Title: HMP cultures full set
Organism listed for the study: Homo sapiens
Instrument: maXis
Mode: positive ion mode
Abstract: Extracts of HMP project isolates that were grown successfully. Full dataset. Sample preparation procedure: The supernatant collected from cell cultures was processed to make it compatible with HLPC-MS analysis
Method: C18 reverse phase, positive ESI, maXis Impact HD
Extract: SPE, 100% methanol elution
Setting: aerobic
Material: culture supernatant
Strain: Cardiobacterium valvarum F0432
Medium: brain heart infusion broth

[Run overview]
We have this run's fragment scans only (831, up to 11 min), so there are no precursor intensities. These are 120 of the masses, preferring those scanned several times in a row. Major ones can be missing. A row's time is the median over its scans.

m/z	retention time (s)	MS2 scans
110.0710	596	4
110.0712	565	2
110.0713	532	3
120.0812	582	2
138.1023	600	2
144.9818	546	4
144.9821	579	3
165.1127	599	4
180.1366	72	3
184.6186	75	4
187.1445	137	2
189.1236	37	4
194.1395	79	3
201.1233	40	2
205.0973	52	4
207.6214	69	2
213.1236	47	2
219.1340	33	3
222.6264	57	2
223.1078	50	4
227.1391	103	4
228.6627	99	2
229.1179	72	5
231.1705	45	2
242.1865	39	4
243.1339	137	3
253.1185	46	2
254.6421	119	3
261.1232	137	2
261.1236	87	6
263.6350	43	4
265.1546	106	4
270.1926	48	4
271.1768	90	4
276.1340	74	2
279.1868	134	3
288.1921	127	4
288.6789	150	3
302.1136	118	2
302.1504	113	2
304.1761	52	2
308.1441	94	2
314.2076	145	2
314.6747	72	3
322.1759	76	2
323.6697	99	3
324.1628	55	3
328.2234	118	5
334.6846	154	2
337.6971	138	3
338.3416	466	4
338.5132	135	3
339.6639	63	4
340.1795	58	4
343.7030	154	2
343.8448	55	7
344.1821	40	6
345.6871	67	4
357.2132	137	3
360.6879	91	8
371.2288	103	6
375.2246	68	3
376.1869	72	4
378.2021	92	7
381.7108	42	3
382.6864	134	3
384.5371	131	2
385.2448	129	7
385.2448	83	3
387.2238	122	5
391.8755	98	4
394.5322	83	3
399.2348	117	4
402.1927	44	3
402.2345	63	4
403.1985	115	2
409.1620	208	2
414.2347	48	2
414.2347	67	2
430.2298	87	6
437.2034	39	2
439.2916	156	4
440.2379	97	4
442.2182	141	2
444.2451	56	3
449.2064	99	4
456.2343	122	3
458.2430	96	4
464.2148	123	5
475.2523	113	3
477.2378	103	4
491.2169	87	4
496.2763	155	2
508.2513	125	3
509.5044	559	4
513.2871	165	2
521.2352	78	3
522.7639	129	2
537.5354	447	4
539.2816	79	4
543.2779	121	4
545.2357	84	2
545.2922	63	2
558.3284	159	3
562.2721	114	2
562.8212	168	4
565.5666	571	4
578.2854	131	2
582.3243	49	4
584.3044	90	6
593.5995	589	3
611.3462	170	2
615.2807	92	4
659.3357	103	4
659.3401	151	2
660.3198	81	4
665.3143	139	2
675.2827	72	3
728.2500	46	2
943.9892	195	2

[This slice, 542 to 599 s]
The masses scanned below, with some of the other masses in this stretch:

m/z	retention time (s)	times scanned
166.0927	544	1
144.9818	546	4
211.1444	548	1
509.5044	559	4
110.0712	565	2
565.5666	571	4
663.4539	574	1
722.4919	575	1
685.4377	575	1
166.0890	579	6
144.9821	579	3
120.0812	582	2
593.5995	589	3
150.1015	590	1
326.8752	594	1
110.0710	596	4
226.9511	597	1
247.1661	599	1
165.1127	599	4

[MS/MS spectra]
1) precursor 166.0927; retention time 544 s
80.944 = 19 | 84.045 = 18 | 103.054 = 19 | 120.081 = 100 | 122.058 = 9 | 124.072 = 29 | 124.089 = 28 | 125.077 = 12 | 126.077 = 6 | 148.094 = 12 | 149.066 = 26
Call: Neutral losses: NH3 to 149.066.

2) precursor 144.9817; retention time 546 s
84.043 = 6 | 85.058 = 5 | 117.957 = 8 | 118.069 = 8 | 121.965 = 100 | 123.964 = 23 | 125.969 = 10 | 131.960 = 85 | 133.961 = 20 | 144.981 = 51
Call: Likely inorganic or metal-containing ion.

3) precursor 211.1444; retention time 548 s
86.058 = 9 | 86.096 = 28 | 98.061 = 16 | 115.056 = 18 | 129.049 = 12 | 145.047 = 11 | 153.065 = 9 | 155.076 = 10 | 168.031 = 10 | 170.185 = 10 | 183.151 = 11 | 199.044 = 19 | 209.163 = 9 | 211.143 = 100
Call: Assigned product ions: 153.065 C7H9N2O2+, 98.061 C5H8NO+, 86.096 C5H12N+. Ion formula probably C11H19N2O2+.

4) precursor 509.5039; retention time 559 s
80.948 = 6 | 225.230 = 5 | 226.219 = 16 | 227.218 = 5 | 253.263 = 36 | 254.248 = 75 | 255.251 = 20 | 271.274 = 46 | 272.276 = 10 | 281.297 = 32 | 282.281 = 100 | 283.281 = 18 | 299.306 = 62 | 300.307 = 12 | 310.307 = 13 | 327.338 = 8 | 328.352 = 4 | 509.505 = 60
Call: Ion formula probably C32H65N2O2+. A better scan would help confirm this.

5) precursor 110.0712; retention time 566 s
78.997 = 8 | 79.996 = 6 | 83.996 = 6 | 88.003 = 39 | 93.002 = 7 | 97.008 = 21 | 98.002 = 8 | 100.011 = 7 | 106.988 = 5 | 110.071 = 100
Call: Composition C5H8N3+; not identified further. A better scan would help confirm this.

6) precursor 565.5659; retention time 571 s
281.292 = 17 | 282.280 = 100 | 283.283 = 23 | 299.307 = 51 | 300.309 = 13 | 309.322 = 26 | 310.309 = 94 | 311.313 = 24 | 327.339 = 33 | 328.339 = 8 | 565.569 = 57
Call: [M+H]+ of C36H72N2O2; probably N-[2-(hexadecanoylamino)ethyl]octadecanamide, CCCCCCCCCCCCCCCCCC(=O)NCCNC(=O)CCCCCCCCCCCCCCC or a near isomer. Class: Fatty Acyls. A better scan would help confirm this.

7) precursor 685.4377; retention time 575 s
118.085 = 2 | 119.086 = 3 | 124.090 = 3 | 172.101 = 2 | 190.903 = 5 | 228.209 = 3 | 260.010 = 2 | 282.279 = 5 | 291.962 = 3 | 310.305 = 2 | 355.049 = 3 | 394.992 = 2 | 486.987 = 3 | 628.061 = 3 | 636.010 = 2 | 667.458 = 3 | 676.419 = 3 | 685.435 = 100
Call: Ion formula probably C42H63NaO4P+. A better scan would help confirm this.

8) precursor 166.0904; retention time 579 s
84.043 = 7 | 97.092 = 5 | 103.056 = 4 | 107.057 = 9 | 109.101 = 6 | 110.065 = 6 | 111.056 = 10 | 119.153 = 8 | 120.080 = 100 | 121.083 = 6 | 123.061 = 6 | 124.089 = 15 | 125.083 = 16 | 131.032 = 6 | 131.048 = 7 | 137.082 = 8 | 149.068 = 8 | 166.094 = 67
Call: Unknown.

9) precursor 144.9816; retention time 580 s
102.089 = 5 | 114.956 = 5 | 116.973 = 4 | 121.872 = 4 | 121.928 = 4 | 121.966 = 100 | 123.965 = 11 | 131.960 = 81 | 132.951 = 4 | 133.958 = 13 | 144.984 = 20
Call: Likely inorganic or metal-containing ion.

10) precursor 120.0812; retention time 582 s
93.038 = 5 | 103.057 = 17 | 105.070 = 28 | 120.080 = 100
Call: Composition C8H10N+; not identified further. A better scan would help confirm this.

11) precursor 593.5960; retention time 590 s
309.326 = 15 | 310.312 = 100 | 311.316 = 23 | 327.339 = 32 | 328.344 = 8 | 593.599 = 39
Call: Composition C38H77N2O2+; not identified further. A better scan would help confirm this.

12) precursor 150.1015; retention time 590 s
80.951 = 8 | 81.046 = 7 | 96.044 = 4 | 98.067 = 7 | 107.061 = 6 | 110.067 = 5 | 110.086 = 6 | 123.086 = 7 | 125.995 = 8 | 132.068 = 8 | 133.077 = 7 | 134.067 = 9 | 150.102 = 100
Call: Ion formula probably C8H12N3+. A better scan would help confirm this.

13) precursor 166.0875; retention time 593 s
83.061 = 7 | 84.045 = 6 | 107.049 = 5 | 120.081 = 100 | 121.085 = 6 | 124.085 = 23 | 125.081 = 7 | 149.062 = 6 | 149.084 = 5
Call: [M+H]+ of C9H11NO2, probably Phenylalanine, NC(Cc1ccccc1)C(=O)O. Class: Carboxylic acids and derivatives. A better scan would help confirm this.
Ranked candidates for C9H11NO2 [M+H]+:
  Phenylalanine, NC(Cc1ccccc1)C(=O)O 79%
  other 21%

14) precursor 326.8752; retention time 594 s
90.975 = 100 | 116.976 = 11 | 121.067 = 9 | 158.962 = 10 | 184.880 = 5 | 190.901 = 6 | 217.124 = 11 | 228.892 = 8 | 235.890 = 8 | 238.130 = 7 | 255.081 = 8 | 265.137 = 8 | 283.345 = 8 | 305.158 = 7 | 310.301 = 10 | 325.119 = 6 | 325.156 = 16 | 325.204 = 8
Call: Reads as salt cluster ion (C2H4O4Cl2F3Na3K+). A better scan would help confirm this.

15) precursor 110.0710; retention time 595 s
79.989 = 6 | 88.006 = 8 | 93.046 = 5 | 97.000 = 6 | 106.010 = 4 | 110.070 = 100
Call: C5H8N3+; most likely C5H7N3 as [M+H]+. No structure assigned.

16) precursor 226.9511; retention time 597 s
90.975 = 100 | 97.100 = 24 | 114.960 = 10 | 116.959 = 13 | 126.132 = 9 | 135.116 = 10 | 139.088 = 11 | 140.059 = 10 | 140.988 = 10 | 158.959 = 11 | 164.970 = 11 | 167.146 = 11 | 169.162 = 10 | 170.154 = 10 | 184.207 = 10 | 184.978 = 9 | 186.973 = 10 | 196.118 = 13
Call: Ion formula probably C5H7O4S3+. A better scan would help confirm this. Much of the strong signal is not assigned to this ion.

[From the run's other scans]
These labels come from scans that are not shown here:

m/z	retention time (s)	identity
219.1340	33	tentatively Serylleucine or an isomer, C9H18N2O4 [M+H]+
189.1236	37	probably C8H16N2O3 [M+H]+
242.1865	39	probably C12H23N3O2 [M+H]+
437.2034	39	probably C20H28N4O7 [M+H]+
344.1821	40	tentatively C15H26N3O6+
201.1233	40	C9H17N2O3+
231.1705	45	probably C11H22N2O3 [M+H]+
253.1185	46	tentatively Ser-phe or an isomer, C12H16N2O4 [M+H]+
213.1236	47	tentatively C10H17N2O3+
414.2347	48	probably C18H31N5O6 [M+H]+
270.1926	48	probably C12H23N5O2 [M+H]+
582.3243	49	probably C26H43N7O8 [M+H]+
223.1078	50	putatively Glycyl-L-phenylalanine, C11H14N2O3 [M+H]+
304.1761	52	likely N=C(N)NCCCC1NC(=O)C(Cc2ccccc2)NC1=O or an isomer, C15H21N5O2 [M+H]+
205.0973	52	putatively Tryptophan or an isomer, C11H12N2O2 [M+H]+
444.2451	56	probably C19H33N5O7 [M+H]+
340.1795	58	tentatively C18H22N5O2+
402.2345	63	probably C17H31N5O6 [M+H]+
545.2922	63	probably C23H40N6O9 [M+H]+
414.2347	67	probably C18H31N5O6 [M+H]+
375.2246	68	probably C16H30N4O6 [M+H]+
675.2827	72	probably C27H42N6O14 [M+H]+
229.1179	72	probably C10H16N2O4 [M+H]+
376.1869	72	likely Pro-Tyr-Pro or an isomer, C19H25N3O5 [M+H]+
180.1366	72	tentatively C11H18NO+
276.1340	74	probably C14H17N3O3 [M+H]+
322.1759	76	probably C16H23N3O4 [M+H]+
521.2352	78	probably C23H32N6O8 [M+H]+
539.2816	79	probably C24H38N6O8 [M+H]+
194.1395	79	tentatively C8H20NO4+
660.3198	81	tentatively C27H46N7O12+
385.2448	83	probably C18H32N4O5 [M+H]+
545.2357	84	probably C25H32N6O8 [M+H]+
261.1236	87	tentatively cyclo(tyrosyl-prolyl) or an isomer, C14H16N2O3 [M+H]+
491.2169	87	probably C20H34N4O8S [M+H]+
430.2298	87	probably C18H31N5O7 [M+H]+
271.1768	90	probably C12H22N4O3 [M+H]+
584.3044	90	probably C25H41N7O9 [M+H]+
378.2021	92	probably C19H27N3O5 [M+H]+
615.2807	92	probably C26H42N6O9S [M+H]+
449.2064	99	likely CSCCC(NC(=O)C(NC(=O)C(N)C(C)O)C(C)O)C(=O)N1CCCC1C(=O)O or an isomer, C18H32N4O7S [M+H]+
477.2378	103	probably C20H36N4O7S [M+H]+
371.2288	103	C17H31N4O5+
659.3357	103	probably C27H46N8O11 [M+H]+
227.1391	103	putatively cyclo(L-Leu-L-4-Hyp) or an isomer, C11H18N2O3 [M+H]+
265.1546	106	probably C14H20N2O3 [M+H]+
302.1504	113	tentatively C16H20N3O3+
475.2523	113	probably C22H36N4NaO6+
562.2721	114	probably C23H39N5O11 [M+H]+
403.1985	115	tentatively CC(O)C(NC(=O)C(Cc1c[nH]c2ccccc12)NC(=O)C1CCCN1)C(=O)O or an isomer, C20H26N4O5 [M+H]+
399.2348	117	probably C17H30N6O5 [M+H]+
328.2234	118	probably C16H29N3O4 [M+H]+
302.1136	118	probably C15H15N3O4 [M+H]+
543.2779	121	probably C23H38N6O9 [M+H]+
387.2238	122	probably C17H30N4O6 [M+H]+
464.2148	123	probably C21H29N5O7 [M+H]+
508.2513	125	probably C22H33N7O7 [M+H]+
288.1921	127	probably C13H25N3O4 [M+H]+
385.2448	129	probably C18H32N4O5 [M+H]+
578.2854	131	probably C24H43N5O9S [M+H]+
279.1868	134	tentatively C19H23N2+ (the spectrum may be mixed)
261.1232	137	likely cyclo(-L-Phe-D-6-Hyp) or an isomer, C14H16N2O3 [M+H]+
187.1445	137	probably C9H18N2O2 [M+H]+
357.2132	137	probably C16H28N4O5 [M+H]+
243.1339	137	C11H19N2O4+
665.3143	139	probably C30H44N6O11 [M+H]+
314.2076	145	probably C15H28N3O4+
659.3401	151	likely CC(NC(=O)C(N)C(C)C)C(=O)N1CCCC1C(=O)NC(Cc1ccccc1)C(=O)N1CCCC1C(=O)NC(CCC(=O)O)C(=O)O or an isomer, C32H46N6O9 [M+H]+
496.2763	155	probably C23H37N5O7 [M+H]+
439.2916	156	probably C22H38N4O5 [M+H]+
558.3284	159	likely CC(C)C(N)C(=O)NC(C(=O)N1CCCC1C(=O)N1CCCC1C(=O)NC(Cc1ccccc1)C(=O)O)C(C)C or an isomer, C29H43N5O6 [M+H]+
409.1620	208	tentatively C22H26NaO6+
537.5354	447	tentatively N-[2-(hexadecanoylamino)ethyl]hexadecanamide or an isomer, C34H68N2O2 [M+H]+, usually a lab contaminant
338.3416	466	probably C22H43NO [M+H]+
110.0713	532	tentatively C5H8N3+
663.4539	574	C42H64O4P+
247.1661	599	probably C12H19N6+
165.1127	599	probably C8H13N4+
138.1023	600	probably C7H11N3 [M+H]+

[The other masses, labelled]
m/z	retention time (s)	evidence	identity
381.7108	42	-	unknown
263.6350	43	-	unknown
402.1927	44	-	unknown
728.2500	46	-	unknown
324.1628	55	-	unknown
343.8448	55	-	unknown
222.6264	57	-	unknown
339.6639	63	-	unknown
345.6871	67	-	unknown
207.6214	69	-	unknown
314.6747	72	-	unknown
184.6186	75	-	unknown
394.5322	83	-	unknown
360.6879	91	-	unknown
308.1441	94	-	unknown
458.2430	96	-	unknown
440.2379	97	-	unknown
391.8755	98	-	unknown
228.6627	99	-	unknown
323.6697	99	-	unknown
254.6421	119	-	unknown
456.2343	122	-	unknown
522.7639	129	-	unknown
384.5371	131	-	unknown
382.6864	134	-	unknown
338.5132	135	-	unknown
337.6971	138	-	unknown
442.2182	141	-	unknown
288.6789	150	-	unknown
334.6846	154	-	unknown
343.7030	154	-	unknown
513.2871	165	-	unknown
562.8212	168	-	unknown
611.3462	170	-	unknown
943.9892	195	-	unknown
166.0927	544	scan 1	unknown
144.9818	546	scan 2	probably an inorganic or metal-containing ion
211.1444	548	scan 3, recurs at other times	tentatively C11H19N2O2+ (perhaps background, or a peak's tail)
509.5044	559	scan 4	tentatively C32H65N2O2+
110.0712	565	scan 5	probably C5H8N3+
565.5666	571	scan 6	likely N-[2-(hexadecanoylamino)ethyl]octadecanamide or an isomer, C36H72N2O2 [M+H]+, usually a lab contaminant
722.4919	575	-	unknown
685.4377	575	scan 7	tentatively C42H63NaO4P+
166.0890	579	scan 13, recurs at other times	likely Phenylalanine, C9H11NO2 [M+H]+ (perhaps background, or a peak's tail)
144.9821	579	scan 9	probably an inorganic or metal-containing ion
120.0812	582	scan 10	probably C8H10N+
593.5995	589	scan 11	probably C38H77N2O2+
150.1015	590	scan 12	tentatively C8H12N3+
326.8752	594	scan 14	probably a salt cluster ion
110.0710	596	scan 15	probably C5H7N3 [M+H]+
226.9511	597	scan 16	tentatively C5H7O4S3+ (the spectrum may be mixed)